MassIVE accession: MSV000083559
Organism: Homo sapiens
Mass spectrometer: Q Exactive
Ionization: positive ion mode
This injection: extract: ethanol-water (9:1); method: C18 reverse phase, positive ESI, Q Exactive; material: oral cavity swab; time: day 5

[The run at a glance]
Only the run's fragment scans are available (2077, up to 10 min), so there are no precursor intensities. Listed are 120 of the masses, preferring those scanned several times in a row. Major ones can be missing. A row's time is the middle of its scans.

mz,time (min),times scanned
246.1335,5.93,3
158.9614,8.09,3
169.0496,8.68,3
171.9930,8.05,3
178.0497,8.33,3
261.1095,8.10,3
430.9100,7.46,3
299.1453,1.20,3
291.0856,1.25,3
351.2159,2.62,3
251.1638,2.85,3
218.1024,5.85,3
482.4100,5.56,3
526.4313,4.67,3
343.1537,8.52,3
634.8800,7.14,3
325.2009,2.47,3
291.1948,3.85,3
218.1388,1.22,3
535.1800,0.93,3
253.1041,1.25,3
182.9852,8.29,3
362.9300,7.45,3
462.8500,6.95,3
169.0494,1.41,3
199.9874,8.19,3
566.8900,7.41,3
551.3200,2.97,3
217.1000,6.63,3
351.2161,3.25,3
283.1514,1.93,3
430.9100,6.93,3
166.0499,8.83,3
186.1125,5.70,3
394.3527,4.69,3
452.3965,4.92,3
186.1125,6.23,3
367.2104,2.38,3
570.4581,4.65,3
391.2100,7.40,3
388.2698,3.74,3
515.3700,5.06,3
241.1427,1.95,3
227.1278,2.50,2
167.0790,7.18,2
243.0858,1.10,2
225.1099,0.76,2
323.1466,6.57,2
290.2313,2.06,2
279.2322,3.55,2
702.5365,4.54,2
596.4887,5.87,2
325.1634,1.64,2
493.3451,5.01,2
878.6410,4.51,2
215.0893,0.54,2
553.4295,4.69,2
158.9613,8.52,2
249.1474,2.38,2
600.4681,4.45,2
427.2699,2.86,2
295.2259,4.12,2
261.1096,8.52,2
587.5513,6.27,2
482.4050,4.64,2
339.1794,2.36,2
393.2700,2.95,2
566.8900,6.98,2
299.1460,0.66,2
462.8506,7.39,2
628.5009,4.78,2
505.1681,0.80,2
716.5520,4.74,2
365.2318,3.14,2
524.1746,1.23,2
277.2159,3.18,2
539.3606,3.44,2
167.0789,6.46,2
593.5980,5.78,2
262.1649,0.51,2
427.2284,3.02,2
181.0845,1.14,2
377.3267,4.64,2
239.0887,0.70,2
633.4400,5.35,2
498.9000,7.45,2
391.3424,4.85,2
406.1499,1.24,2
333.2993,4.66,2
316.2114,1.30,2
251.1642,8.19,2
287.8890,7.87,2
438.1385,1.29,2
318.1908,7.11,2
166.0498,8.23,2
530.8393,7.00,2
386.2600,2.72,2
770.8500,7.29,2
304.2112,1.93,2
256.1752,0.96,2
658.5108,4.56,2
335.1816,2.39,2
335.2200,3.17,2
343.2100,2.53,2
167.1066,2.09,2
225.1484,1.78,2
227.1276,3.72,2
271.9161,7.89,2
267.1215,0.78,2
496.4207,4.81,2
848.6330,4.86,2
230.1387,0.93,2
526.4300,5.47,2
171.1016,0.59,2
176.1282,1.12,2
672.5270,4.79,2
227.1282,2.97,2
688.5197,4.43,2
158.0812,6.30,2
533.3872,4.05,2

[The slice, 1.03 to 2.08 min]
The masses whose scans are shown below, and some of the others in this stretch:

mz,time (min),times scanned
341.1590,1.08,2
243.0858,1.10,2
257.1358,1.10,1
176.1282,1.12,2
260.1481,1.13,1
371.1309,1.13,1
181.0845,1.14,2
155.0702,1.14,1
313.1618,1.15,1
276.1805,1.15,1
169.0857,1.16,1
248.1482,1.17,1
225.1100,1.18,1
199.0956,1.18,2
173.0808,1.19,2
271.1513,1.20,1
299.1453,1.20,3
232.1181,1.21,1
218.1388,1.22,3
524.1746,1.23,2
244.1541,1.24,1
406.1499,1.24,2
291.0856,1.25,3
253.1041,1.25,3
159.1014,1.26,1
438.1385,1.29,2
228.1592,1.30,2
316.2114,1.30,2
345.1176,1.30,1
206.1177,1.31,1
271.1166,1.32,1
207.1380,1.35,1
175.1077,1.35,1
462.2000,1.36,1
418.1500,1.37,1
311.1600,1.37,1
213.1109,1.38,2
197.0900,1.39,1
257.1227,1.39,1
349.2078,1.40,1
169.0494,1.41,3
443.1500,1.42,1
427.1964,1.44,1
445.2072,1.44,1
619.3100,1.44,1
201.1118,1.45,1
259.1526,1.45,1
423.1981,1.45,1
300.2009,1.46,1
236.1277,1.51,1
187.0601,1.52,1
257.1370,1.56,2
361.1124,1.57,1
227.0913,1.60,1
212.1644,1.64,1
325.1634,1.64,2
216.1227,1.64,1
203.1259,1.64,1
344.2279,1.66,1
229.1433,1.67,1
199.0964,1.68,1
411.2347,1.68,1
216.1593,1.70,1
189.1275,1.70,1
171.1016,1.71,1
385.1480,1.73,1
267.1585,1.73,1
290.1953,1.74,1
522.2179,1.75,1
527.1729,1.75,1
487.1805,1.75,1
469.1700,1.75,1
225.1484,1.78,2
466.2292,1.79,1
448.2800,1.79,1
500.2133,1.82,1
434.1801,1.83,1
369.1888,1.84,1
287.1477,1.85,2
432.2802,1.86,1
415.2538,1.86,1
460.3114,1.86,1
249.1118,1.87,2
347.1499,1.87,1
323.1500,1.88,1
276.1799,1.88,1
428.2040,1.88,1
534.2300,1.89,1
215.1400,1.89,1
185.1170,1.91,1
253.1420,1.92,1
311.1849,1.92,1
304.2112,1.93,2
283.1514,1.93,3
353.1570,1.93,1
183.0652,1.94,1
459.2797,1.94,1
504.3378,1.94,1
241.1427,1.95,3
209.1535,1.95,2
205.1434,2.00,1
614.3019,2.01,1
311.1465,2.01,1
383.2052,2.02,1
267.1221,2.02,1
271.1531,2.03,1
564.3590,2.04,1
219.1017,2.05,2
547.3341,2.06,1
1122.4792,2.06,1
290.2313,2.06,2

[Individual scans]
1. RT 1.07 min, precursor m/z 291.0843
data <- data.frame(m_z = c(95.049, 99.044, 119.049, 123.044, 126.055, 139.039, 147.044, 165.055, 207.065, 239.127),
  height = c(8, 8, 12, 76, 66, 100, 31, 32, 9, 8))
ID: Likely epicatechin, Oc1cc(O)c2c(c1)OC(c1ccc(O)c(O)c1)C(O)C2 or a close isomer (C15H14O6, [M+H]+). Estimated probability 0.84.
Assigned peaks:
  m/z 95.049 C6H7O+
  m/z 99.044 C5H7O2+
  m/z 119.049 C8H7O+
  m/z 123.044 C7H7O2+
  m/z 139.039 C7H7O3+
  m/z 147.044 C9H7O2+
  m/z 165.055 C9H9O3+
  m/z 207.065 C11H11O4+ loss of C4H4O2
Structure candidates for C15H14O6 [M+H]+, most likely first:
  epicatechin, Oc1cc(O)c2c(c1)OC(c1ccc(O)c(O)c1)C(O)C2 (48%)
  Oc1cc(O)c(CC2OC2c2ccc(O)c(O)c2)c(O)c1 (7%)
  2-(2,3-dihydroxyphenyl)-3,4-dihydro-2H-chromene-3,5,7-triol, Oc1cc(O)c2c(c1)OC(c1cccc(O)c1O)C(O)C2 (6%)
  other (39%)

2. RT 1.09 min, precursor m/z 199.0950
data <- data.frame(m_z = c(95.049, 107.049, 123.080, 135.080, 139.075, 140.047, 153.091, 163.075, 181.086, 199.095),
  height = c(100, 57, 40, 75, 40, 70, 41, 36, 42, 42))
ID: Ion C10H15O4+, likely [M+H]+ of C10H14O4; structure open. Estimated probability 0.95.
Assigned peaks:
  m/z 95.049 C6H7O+
  m/z 107.049 C7H7O+ loss of C3H8O3
  m/z 139.075 C8H11O2+ loss of C2H4O2
  m/z 140.047 C7H8O3+•
  m/z 153.091 C9H13O2+ loss of CH2O2
  m/z 163.075 C10H11O2+ loss of 2 H2O
  m/z 181.086 C10H13O3+ loss of H2O
  m/z 199.095 C10H15O4+ precursor

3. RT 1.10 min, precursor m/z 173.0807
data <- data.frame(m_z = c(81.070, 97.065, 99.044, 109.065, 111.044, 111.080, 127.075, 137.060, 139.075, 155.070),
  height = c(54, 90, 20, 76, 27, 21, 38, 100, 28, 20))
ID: The ion is C8H13O4+. Estimated probability 0.99.
Assigned peaks:
  m/z 81.070 C6H9+ loss of C2H4O4
  m/z 97.065 C6H9O+ loss of C2H4O3
  m/z 99.044 C5H7O2+ loss of C3H6O2
  m/z 109.065 C7H9O+ loss of CH2O2 + H2O
  m/z 111.044 C6H7O2+ loss of C2H6O2
  m/z 111.080 C7H11O+ loss of CH2O3
  m/z 127.075 C7H11O2+ loss of CH2O2
  m/z 137.060 C8H9O2+ loss of 2 H2O
  m/z 155.070 C8H11O3+ loss of H2O

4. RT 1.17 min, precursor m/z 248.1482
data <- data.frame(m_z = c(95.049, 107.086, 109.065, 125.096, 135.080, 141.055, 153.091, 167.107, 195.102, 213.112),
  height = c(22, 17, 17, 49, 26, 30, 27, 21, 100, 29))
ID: Ion C11H22NO5+, likely [M+NH4]+ of C11H18O5; structure open. Estimated probability 0.98.
Assigned peaks:
  m/z 95.049 C6H7O+
  m/z 107.086 C8H11+
  m/z 109.065 C7H9O+
  m/z 153.091 C9H13O2+
  m/z 167.107 C10H15O2+
  m/z 195.102 C11H15O3+ loss of 2 H2O + NH3
  m/z 213.112 C11H17O4+ loss of H2O + NH3

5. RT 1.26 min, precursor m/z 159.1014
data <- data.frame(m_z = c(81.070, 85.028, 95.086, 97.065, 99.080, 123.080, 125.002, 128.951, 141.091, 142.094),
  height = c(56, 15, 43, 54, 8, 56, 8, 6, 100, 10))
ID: Ion C8H15O3+, likely [M+H]+ of C8H14O3; structure open. Estimated probability 0.95.
Assigned peaks:
  m/z 81.070 C6H9+ loss of C2H6O3
  m/z 85.028 C4H5O2+ loss of C4H10O
  m/z 95.086 C7H11+ loss of CH2O2 + H2O
  m/z 97.065 C6H9O+ loss of C2H6O2
  m/z 99.080 C6H11O+ loss of C2H4O2
  m/z 141.091 C8H13O2+ loss of H2O

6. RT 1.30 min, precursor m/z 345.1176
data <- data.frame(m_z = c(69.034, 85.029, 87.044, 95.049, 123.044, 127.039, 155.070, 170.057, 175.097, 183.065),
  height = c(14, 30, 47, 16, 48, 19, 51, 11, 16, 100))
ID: Ion C15H21O9+, likely [M+H]+ of C15H20O9; structure open. Estimated probability 0.97.
Assigned peaks:
  m/z 69.034 C4H5O+
  m/z 85.029 C4H5O2+
  m/z 87.044 C4H7O2+
  m/z 95.049 C6H7O+
  m/z 123.044 C7H7O2+
  m/z 127.039 C6H7O3+
  m/z 155.070 C8H11O3+
  m/z 170.057 C8H10O4+•
  m/z 175.097 C8H15O4+
  m/z 183.065 C9H11O4+

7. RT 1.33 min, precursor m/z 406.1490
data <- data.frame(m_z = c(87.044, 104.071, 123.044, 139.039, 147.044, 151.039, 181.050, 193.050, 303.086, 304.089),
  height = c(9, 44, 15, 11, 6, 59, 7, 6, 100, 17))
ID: Ion C20H24NO8+, likely [M+H]+ of C20H23NO8; structure open. Estimated probability 0.95. Likely class: Flavonoids.
Assigned peaks:
  m/z 87.044 C4H7O2+
  m/z 104.071 C4H10NO2+
  m/z 123.044 C7H7O2+
  m/z 139.039 C7H7O3+
  m/z 147.044 C9H7O2+
  m/z 151.039 C8H7O3+
  m/z 181.050 C9H9O4+
  m/z 193.050 C10H9O4+
  m/z 303.086 C16H15O6+
Structure candidates for C20H23NO8 [M+H]+, most likely first:
  O=C(O)CCCNCc1c(O)cc(O)c2c1OC(c1ccc(O)c(O)c1)C(O)C2 (in silico) (20%)
  other (80%)

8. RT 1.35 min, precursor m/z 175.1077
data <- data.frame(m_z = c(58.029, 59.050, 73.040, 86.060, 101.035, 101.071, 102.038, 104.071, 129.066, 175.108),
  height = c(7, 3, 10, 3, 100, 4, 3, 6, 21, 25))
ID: Ion formula probably C7H15N2O3+. Estimated probability 0.86.
Assigned peaks:
  m/z 58.029 C2H4NO+
  m/z 73.040 C2H5N2O+
  m/z 101.035 C3H5N2O2+ loss of C4H10O
  m/z 101.071 C4H9N2O+ loss of C3H6O2
  m/z 104.071 C4H10NO2+ loss of C3H5NO
  m/z 129.066 C5H9N2O2+ loss of C2H6O
  m/z 175.108 C7H15N2O3+ precursor

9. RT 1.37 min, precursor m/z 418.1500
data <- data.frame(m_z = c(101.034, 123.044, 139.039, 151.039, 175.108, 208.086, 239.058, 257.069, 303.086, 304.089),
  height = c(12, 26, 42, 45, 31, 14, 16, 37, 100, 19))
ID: Ion C21H24NO8+, likely [M+H]+ of C21H23NO8; structure open. Estimated probability 0.92. Likely class: Flavonoids.
Assigned peaks:
  m/z 123.044 C7H7O2+
  m/z 139.039 C7H7O3+
  m/z 151.039 C8H7O3+
  m/z 239.058 C14H9NO3+•
  m/z 257.069 C14H11NO4+•
  m/z 303.086 C16H15O6+
Structure candidates for C21H23NO8 [M+H]+, most likely first:
  O=C(O)C1CCCN1Cc1c(O)cc(O)c2c1OC(c1ccc(O)c(O)c1)C(O)C2 (in silico) (17%)
  other (83%)

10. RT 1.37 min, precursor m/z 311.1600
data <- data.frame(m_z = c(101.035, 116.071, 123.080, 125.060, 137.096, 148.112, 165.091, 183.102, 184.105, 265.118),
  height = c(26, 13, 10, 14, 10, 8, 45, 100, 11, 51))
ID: Candidate ion formulas, none certain: C15H23N2O5+, score 0.50. If right, neutral C15H22N2O5, [M+H]+. Assuming C15H23N2O5+: assigned ions: 265.118 C13H17N2O4+, 183.102 C10H15O3+, 165.091 C10H13O2+, 148.112 C10H14N+, 137.096 C9H13O+, 125.060 C7H9O2+, 116.071 C5H10NO2+, 101.035 C3H5N2O2+. Losses from the precursor: C2H6O to 265.118.

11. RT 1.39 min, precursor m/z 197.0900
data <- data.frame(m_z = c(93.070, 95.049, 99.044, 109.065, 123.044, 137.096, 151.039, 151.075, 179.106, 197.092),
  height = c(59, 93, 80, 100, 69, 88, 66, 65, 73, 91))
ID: Not annotated.

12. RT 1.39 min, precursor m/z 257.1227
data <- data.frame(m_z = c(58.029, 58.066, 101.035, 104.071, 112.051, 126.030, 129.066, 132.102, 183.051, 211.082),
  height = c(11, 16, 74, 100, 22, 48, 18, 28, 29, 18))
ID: Losses from the precursor: C2H6O to 211.082. Fragments with one fitting formula: 132.102 C6H14NO2+, 129.066 C5H9N2O2+, 112.051 C4H6N3O+, 104.071 C4H10NO2+, 101.035 C3H5N2O2+, 58.066 C3H8N+, 58.029 C2H4NO+.

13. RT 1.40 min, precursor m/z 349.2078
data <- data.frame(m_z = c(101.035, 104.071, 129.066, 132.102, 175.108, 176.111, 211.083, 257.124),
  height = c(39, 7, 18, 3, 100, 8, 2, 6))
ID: The ion at 175.108 would be the monomer if this is a proton-bound dimer. Candidate ion formulas, none certain: C14H29N4O6+, score 0.67. If right, neutral C14H28N4O6, [M+H]+. Assuming C14H29N4O6+: fragments: 175.108 C7H15N2O3+, 129.066 C5H9N2O2+, 104.071 C4H10NO2+, 101.035 C3H5N2O2+.

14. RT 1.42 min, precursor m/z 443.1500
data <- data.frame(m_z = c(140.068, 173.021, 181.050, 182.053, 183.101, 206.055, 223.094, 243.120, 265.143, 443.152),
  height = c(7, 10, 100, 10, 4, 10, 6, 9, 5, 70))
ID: Ion C18H28NaO11+, likely [M+Na]+ of C18H28O11; structure open. A better scan would help confirm this. Estimated probability 0.82.
Assigned peaks:
  m/z 173.021 C8H6NaO3+
  m/z 181.050 C9H9O4+
  m/z 183.101 C10H15O3+
  m/z 206.055 C9H11NaO4+•
  m/z 223.094 C10H16NaO4+
  m/z 243.120 C10H20NaO5+
  m/z 265.143 C15H21O4+
  m/z 443.152 C18H28NaO11+ precursor

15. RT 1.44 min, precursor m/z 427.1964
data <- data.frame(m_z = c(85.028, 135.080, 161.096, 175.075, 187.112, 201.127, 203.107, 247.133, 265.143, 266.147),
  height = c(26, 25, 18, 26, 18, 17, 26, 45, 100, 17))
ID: Ion C21H31O9+, likely [M+H]+ of C21H30O9; structure open. Estimated probability 0.95.
Assigned peaks:
  m/z 85.028 C4H5O2+
  m/z 161.096 C11H13O+
  m/z 175.075 C11H11O2+
  m/z 187.112 C13H15O+
  m/z 201.127 C14H17O+
  m/z 203.107 C13H15O2+
  m/z 247.133 C15H19O3+
  m/z 265.143 C15H21O4+

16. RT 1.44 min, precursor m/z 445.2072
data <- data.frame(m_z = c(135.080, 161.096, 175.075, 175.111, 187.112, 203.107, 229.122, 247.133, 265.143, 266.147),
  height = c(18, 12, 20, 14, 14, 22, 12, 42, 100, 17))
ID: Level 3: C21H32O10 | [M+H]+ | CC(C=CC1(O)C2(C)COC1(C)CC(OC1OC(CO)C(O)C(O)C1O)C2)=CC(=O)O or isomer. (Lipids and lipid-like molecules > Prenol lipids).
Assigned peaks:
  m/z 161.096 C11H13O+
  m/z 175.075 C11H11O2+
  m/z 187.112 C13H15O+
  m/z 229.122 C15H17O2+
  m/z 247.133 C15H19O3+
  m/z 265.143 C15H21O4+

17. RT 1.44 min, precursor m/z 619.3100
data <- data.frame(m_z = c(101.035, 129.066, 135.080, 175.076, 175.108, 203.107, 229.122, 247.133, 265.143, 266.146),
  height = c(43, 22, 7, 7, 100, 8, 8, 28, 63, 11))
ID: Fragments with one fitting formula: 129.066 C5H9N2O2+, 101.035 C3H5N2O2+.

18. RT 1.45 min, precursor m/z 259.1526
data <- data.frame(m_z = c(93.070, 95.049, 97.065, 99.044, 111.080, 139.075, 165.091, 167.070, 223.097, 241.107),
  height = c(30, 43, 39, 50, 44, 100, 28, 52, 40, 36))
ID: Ion formula probably C13H23O5+. Another ion of the same compound would help confirm this. Estimated probability 0.71.
Assigned peaks:
  m/z 93.070 C7H9+
  m/z 95.049 C6H7O+
  m/z 97.065 C6H9O+
  m/z 99.044 C5H7O2+
  m/z 111.080 C7H11O+
  m/z 139.075 C8H11O2+
  m/z 165.091 C10H13O2+

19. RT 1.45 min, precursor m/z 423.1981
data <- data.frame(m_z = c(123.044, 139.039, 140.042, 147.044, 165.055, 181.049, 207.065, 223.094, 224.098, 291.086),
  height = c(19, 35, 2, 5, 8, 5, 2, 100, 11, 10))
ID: The ion is C20H32NaO8+. Estimated probability 0.95.
Assigned peaks:
  m/z 123.044 C7H7O2+
  m/z 139.039 C7H7O3+
  m/z 147.044 C9H7O2+
  m/z 165.055 C9H9O3+
  m/z 181.049 C9H9O4+
  m/z 223.094 C10H16NaO4+

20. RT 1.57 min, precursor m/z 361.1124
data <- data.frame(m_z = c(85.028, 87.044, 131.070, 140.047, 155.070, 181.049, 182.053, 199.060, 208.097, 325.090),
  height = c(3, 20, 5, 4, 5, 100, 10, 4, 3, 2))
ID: Tentatively COc1cc(C(=O)OCC2OC(O)C(O)C(O)C2O)cc(OC)c1O or a related isomer (C15H20O10, [M+H]+). Estimated probability 0.53.
Assigned peaks:
  m/z 87.044 C4H7O2+
  m/z 131.070 C6H11O3+
  m/z 155.070 C8H11O3+
  m/z 181.049 C9H9O4+
  m/z 199.060 C9H11O5+

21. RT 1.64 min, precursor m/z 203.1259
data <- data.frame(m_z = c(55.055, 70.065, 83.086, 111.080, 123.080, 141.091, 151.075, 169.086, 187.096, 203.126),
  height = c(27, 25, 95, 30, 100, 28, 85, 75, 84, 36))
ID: Fragments with one fitting formula: 83.086 C6H11+, 70.065 C4H8N+.

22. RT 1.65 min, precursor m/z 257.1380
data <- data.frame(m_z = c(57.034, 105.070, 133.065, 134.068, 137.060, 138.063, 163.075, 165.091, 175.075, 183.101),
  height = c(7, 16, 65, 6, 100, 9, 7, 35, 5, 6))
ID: The ion is C13H21O5+. Estimated probability 0.99.
Assigned peaks:
  m/z 57.034 C3H5O+
  m/z 105.070 C8H9+
  m/z 133.065 C9H9O+
  m/z 137.060 C8H9O2+
  m/z 163.075 C10H11O2+
  m/z 165.091 C10H13O2+ loss of C3H8O3
  m/z 175.075 C11H11O2+
  m/z 183.101 C10H15O3+ loss of C3H6O2

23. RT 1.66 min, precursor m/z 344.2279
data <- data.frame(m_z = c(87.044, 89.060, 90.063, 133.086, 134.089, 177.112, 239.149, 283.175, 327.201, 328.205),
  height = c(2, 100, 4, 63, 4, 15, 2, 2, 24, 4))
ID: heptaethylene glycol, OCCOCCOCCOCCOCCOCCOCCO; C14H30O8, [M+NH4]+. No standard was run. Estimated probability 0.96. Likely class: Organooxygen compounds.
Assigned peaks:
  m/z 89.060 C4H9O2+ from *CCOCCO
  m/z 177.112 C8H17O4+ from *CCOCCOCCOCCO
  m/z 327.201 C14H31O8+ loss of NH3
Structure candidates for C14H30O8 [M+NH4]+, most likely first:
  heptaethylene glycol, OCCOCCOCCOCCOCCOCCOCCO (96%)
  other (4%)

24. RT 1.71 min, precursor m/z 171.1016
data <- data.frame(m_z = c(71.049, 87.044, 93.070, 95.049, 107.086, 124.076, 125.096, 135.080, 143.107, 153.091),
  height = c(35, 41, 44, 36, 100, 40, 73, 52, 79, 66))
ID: The ion is C9H15O3+. Estimated probability 1.00.
Assigned peaks:
  m/z 71.049 C4H7O+
  m/z 87.044 C4H7O2+ loss of C5H8O
  m/z 93.070 C7H9+ loss of C2H6O3
  m/z 95.049 C6H7O+ loss of C3H8O2
  m/z 107.086 C8H11+ loss of CH2O2 + H2O
  m/z 143.107 C8H15O2+ loss of CO
  m/z 153.091 C9H13O2+ loss of H2O

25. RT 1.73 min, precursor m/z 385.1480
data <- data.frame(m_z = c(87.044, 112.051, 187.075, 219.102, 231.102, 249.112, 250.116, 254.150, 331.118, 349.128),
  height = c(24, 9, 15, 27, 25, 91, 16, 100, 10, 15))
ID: Losses from the precursor: 2 H2O to 349.128, 3 H2O to 331.118. Fragments with one fitting formula: 112.051 C4H6N3O+, 87.044 C4H7O2+.

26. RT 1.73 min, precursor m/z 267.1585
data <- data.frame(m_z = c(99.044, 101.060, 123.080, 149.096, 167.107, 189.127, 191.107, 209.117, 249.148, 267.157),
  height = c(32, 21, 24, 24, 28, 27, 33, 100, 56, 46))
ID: The ion is C15H23O4+. Estimated probability 1.00.
Assigned peaks:
  m/z 99.044 C5H7O2+
  m/z 101.060 C5H9O2+
  m/z 167.107 C10H15O2+
  m/z 189.127 C13H17O+ loss of C2H6O3
  m/z 191.107 C12H15O2+ loss of C3H8O2
  m/z 209.117 C12H17O3+ loss of C3H6O
  m/z 249.148 C15H21O3+ loss of H2O
  m/z 267.157 C15H23O4+ precursor

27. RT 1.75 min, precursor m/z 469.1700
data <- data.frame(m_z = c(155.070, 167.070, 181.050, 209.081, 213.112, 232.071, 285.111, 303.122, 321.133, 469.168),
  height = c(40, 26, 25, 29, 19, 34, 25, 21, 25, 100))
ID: Ion formula probably C22H29O11+. Estimated probability 0.60.
Assigned peaks:
  m/z 155.070 C8H11O3+
  m/z 167.070 C9H11O3+
  m/z 181.050 C9H9O4+
  m/z 209.081 C11H13O4+
  m/z 213.112 C11H17O4+
  m/z 285.111 C17H17O4+
  m/z 303.122 C17H19O5+
  m/z 321.133 C17H21O6+
  m/z 469.168 C22H29O11+ precursor

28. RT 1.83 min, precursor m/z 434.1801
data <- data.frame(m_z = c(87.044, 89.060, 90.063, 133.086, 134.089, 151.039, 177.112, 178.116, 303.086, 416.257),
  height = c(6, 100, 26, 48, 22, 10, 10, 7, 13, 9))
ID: Ion formula probably C20H29NNaO8+. Another ion of the same compound would help confirm this. Estimated probability 0.63.
Assigned peaks:
  m/z 87.044 C4H7O2+
  m/z 89.060 C4H9O2+
  m/z 151.039 C8H7O3+
  m/z 177.112 C8H17O4+
  m/z 303.086 C14H16NaO6+

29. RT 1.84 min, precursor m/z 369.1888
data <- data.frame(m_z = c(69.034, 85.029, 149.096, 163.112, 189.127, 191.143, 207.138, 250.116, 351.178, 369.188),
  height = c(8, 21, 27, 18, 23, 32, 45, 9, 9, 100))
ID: Ion formula probably C19H29O7+. A better scan would help confirm this. Estimated probability 0.85.
Assigned peaks:
  m/z 69.034 C4H5O+
  m/z 85.029 C4H5O2+
  m/z 163.112 C11H15O+
  m/z 189.127 C13H17O+
  m/z 191.143 C13H19O+
  m/z 207.138 C13H19O2+
  m/z 369.188 C19H29O7+ precursor

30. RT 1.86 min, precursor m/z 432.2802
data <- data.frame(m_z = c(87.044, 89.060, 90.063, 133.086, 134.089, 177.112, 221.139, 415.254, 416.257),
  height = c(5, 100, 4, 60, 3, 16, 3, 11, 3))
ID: Likely Nonaethylene glycol, OCCOCCOCCOCCOCCOCCOCCOCCOCCO (C18H38O10, [M+NH4]+). Estimated probability 0.88. Likely class: Organooxygen compounds.
Assigned peaks:
  m/z 87.044 C4H7O2+
  m/z 89.060 C4H9O2+ from *CCOCCO
  m/z 177.112 C8H17O4+ from *CCOCCOCCOCCO
  m/z 415.254 C18H39O10+ loss of NH3
Structure candidates for C18H38O10 [M+NH4]+, most likely first:
  Nonaethylene glycol, OCCOCCOCCOCCOCCOCCOCCOCCOCCO (88%)
  other (12%)

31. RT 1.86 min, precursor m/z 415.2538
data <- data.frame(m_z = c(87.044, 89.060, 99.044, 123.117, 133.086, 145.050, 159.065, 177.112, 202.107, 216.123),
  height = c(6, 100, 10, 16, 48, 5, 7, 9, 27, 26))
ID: Comes out with scan 30, and together they fit one molecule, C18H38O10, as [M+NH4]+ there and [M+H]+ here. Likely Nonaethylene glycol, OCCOCCOCCOCCOCCOCCOCCOCCOCCO (C18H38O10, [M+H]+). Estimated probability 0.86. Likely class: Organooxygen compounds.
Assigned peaks:
  m/z 87.044 C4H7O2+
  m/z 89.060 C4H9O2+ from *CCOCCO
  m/z 99.044 C5H7O2+
  m/z 123.117 C9H15+
  m/z 145.050 C6H9O4+
  m/z 159.065 C7H11O4+
  m/z 177.112 C8H17O4+ from *CCOCCOCCOCCO
Structure candidates for C18H38O10 [M+H]+, most likely first:
  Nonaethylene glycol, OCCOCCOCCOCCOCCOCCOCCOCCOCCO (86%)
  other (14%)

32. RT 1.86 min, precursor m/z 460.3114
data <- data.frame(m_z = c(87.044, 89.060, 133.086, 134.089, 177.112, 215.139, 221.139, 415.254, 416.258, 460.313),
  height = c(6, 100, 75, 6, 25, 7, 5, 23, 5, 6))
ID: [M+NH4]+ of C20H42O10; best candidate, uncertain: PEG-10EO, CCOCCOCCOCCOCCOCCOCCOCCOCCOCCO. Estimated probability 0.55. Likely class: Organooxygen compounds.
Assigned peaks:
  m/z 87.044 C4H7O2+
  m/z 89.060 C4H9O2+
  m/z 177.112 C8H17O4+
  m/z 221.139 C10H21O5+
  m/z 415.254 C18H39O10+ loss of C2H7N
  m/z 460.313 C20H46NO10+ precursor
Structure candidates for C20H42O10 [M+NH4]+, most likely first:
  PEG-10EO, CCOCCOCCOCCOCCOCCOCCOCCOCCOCCO (55%)
  other (45%)

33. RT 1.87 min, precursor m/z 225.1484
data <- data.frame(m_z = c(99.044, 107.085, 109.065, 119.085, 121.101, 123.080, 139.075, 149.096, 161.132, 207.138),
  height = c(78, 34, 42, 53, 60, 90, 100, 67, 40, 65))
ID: The ion is C13H21O3+. Estimated probability 1.00.
Assigned peaks:
  m/z 99.044 C5H7O2+
  m/z 107.085 C8H11+
  m/z 109.065 C7H9O+
  m/z 119.085 C9H11+
  m/z 139.075 C8H11O2+ loss of C5H10O
  m/z 161.132 C12H17+ loss of CH2O2 + H2O
  m/z 207.138 C13H19O2+ loss of H2O

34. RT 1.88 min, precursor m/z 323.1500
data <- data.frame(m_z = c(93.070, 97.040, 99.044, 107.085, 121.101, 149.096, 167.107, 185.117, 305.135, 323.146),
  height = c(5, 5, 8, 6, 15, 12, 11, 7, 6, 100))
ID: Candidate ion formulas, none certain: C17H23O6+, score 0.10. Fragments with one fitting formula: 107.085 C8H11+, 97.040 C4H5N2O+, 93.070 C7H9+.

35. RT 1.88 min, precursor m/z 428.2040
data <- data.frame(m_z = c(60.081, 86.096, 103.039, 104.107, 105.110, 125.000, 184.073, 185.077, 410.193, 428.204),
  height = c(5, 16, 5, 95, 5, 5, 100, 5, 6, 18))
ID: Probably LPC 9:1;O2, C17H34NO9P, as [M+H]+. Estimated probability 0.77.
Assigned peaks:
  m/z 60.081 C3H10N+
  m/z 86.096 C5H12N+
  m/z 103.039 C4H7O3+
  m/z 104.107 C5H14NO+
  m/z 125.000 C2H6O4P+
  m/z 184.073 C5H15NO4P+
  m/z 410.193 C17H33NO8P+ loss of H2O
  m/z 428.204 C17H35NO9P+ precursor

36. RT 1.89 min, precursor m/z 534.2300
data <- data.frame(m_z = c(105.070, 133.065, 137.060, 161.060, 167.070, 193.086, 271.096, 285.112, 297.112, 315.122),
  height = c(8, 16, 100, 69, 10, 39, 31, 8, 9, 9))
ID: Ion C27H36NO10+, likely [M+NH4]+ of C27H32O10; structure open. Estimated probability 0.79.
Assigned peaks:
  m/z 105.070 C8H9+
  m/z 133.065 C9H9O+
  m/z 137.060 C8H9O2+
  m/z 161.060 C10H9O2+
  m/z 167.070 C9H11O3+
  m/z 193.086 C11H13O3+
  m/z 271.096 C16H15O4+
  m/z 285.112 C17H17O4+
  m/z 297.112 C18H17O4+
  m/z 315.122 C18H19O5+
Structure candidates for C27H32O10 [M+NH4]+, most likely first:
  COc1cc(C(O)C(CO)Oc2ccc(C(O)C(CO)c3ccc(O)c(OC)c3)cc2OC)ccc1O (18%)
  other (82%)

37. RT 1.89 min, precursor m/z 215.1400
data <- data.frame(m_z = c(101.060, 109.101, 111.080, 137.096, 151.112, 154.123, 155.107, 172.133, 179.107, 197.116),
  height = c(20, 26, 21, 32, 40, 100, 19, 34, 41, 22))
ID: Ion C10H19N2O3+, likely [M+H]+ of C10H18N2O3; structure open. A better scan would help confirm this. Estimated probability 0.81.
Assigned peaks:
  m/z 101.060 C5H9O2+
  m/z 109.101 C8H13+
  m/z 111.080 C7H11O+
  m/z 137.096 C9H13O+ loss of CH6N2O2
  m/z 154.123 C9H16NO+ loss of CH3NO2
  m/z 155.107 C9H15O2+ loss of CH4N2O
  m/z 172.133 C9H18NO2+ loss of HNCO
Structure candidates for C10H18N2O3 [M+H]+, most likely first:
  Dethiobiotin, CC1NC(=O)NC1CCCCCC(=O)O (32%)
  2-[1-[(carbamoylamino)methyl]cyclohexyl]acetic acid, NC(=O)NCC1(CC(=O)O)CCCCC1 (3%)
  other (65%)

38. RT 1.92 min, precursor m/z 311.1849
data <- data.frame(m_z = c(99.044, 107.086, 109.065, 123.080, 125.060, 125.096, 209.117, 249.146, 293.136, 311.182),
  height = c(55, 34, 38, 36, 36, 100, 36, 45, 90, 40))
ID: The ion is C17H27O5+. Another ion of the same compound would help confirm this. Estimated probability 0.91.
Assigned peaks:
  m/z 99.044 C5H7O2+
  m/z 107.086 C8H11+
  m/z 109.065 C7H9O+
  m/z 125.060 C7H9O2+
  m/z 209.117 C12H17O3+
  m/z 311.182 C17H27O5+ precursor

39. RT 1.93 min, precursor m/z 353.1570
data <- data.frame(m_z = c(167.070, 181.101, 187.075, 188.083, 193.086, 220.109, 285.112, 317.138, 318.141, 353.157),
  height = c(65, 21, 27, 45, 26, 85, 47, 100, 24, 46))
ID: No annotation.

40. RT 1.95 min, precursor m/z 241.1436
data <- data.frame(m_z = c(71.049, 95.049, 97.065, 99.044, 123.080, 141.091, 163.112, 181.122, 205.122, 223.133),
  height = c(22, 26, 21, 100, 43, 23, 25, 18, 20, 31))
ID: The ion is C13H21O4+. Estimated probability 0.98.
Assigned peaks:
  m/z 71.049 C4H7O+
  m/z 95.049 C6H7O+
  m/z 97.065 C6H9O+
  m/z 99.044 C5H7O2+
  m/z 141.091 C8H13O2+
  m/z 163.112 C11H15O+ loss of C2H6O3
  m/z 181.122 C11H17O2+ loss of C2H4O2
  m/z 205.122 C13H17O2+ loss of 2 H2O
  m/z 223.133 C13H19O3+ loss of H2O

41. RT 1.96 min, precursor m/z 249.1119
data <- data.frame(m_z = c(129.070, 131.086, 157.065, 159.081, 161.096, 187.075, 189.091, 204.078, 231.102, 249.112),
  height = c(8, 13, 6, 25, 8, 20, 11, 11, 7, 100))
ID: The ion is C14H17O4+. Estimated probability 1.00.
Assigned peaks:
  m/z 129.070 C10H9+
  m/z 131.086 C10H11+
  m/z 157.065 C11H9O+ loss of C3H8O3
  m/z 159.081 C11H11O+ loss of C3H6O3
  m/z 161.096 C11H13O+ loss of C3H4O3
  m/z 187.075 C12H11O2+ loss of C2H6O2
  m/z 189.091 C12H13O2+ loss of C2H4O2
  m/z 204.078 C12H12O3+•
  m/z 231.102 C14H15O3+ loss of H2O
  m/z 249.112 C14H17O4+ precursor

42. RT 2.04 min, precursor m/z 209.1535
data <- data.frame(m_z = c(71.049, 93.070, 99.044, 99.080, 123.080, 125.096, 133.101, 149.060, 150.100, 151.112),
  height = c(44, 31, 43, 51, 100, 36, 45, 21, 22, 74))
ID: The ion is C13H21O2+. Estimated probability 1.00.
Assigned peaks:
  m/z 71.049 C4H7O+
  m/z 93.070 C7H9+
  m/z 99.044 C5H7O2+
  m/z 99.080 C6H11O+
  m/z 151.112 C10H15O+ loss of C3H6O

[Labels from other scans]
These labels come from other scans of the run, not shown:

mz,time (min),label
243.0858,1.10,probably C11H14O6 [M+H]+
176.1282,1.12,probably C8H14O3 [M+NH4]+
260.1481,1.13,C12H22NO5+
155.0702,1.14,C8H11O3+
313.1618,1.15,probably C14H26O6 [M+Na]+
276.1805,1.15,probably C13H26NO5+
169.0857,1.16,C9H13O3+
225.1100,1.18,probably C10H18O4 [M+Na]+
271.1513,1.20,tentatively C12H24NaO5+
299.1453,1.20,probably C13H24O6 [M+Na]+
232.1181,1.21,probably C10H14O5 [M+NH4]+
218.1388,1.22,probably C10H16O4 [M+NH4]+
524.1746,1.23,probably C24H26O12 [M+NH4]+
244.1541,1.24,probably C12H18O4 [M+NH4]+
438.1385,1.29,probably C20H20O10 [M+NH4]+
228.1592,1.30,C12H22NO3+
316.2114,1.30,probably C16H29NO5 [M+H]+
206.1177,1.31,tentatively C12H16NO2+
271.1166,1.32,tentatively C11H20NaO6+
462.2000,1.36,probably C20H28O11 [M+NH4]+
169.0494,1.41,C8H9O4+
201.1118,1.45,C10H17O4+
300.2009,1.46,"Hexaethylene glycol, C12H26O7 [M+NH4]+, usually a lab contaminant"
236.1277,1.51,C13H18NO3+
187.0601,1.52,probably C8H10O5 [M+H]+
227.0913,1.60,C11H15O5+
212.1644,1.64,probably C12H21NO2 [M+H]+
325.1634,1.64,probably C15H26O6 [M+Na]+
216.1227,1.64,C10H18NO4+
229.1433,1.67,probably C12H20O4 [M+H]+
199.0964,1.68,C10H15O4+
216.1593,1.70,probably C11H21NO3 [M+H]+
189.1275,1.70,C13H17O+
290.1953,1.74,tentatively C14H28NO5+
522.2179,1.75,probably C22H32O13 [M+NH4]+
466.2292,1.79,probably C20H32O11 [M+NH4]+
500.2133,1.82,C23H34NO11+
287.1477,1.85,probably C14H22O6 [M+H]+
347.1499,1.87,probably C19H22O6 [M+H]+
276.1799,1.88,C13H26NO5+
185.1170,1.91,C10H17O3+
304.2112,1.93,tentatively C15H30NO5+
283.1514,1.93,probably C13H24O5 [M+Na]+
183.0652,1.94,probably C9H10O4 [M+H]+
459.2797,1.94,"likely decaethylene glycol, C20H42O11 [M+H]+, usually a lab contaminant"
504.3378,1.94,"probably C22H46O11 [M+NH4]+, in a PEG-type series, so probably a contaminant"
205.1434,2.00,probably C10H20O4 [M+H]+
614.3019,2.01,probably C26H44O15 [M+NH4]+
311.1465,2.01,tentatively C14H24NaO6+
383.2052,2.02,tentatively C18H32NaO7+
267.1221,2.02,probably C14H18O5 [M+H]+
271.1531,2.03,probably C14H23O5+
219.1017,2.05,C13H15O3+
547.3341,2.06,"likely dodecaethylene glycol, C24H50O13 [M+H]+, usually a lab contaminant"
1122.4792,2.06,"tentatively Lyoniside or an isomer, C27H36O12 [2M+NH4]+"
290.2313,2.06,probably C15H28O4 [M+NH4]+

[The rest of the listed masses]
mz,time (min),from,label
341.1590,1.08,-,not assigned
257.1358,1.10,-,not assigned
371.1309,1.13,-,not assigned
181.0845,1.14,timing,probably [M+H-H2O]+ of the molecule that gives 199.0956 (C10H14O4)
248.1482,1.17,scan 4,probably C11H18O5 [M+NH4]+
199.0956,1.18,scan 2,probably C10H14O4 [M+H]+
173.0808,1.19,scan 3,C8H13O4+
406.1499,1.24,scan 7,probably C20H23NO8 [M+H]+
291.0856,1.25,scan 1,"likely epicatechin or an isomer, C15H14O6 [M+H]+"
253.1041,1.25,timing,probably [M+Na]+ of the molecule that gives 248.1482 (C11H18O5)
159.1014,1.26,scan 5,probably C8H14O3 [M+H]+
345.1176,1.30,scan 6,probably C15H20O9 [M+H]+
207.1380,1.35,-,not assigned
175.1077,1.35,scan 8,tentatively C7H15N2O3+
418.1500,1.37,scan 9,probably C21H23NO8 [M+H]+
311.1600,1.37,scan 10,not assigned
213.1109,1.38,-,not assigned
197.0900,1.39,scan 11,not assigned
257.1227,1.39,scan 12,not assigned
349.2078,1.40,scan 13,not assigned
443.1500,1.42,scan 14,probably C18H28O11 [M+Na]+
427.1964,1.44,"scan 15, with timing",probably [M+H-H2O]+ of the molecule that gives 445.2072 (C21H32O10)
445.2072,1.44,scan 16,"tentatively CC(C=CC1(O)C2(C)COC1(C)CC(OC1OC(CO)C(O)C(O)C1O)C2)=CC(=O)O or an isomer, C21H32O10 [M+H]+"
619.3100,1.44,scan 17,not assigned
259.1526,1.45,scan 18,tentatively C13H23O5+
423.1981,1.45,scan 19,C20H32NaO8+
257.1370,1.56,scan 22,C13H21O5+
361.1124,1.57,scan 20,"tentatively COc1cc(C(=O)OCC2OC(O)C(O)C(O)C2O)cc(OC)c1O or an isomer, C15H20O10 [M+H]+"
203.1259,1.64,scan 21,not assigned
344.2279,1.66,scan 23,"heptaethylene glycol, C14H30O8 [M+NH4]+, usually a lab contaminant"
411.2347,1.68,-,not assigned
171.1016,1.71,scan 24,C9H15O3+
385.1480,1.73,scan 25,not assigned
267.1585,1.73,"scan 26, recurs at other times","C15H23O4+ (perhaps background, or a peak's tail)"
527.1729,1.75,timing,probably [M+Na]+ of the molecule that gives 522.2179 (C22H32O13)
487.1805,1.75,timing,probably [M+H-H2O]+ of the molecule that gives 522.2179 (C22H32O13)
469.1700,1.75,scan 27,tentatively C22H29O11+
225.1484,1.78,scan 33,C13H21O3+
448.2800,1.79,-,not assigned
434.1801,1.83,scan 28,tentatively C20H29NNaO8+
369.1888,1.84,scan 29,tentatively C19H29O7+
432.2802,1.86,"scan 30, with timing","probably [M+NH4]+ of the molecule that gives 415.2538 (likely Nonaethylene glycol), usually a lab contaminant"
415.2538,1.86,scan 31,"likely Nonaethylene glycol, C18H38O10 [M+H]+, usually a lab contaminant"
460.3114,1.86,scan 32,"tentatively PEG-10EO, C20H42O10 [M+NH4]+, usually a lab contaminant"
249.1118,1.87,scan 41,C14H17O4+
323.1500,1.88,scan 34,not assigned
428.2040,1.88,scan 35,"likely LPC 9:1;O2, C17H34NO9P [M+H]+"
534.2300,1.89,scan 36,probably C27H32O10 [M+NH4]+
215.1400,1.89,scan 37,probably C10H18N2O3 [M+H]+
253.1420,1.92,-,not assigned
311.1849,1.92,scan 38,probably C17H27O5+
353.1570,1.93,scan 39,not assigned
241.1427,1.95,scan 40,C13H21O4+
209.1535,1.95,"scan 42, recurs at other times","C13H21O2+ (perhaps background, or a peak's tail)"
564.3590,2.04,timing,"probably [M+NH4]+ of the molecule that gives 547.3341 (likely dodecaethylene glycol), usually a lab contaminant"

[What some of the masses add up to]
- At 1.17 min, 2 masses probably come from one molecule, C11H18O5: 248.1482 [M+NH4]+ and 253.1041 [M+Na]+.
- At 1.18 min, 2 masses probably come from one molecule, C10H14O4: 199.0956 [M+H]+ and 181.0845 [M+H-H2O]+.
- At 1.44 min, 2 masses probably come from one molecule, tentatively CC(C=CC1(O)C2(C)COC1(C)CC(OC1OC(CO)C(O)C(O)C1O)C2)=CC(=O)O or an isomer (C21H32O10): 445.2072 [M+H]+ and 427.1964 [M+H-H2O]+.
- At 1.75 min, 3 masses probably come from one molecule, C22H32O13: 522.2179 [M+NH4]+, 527.1729 [M+Na]+ and 487.1805 [M+H-H2O]+.
- At 1.86 min, 2 masses probably come from one molecule, likely Nonaethylene glycol (C18H38O10), usually a lab contaminant: 415.2538 [M+H]+ and 432.2802 [M+NH4]+.
- At 2.06 min, 2 masses probably come from one molecule, likely dodecaethylene glycol (C24H50O13), usually a lab contaminant: 547.3341 [M+H]+ and 564.3590 [M+NH4]+.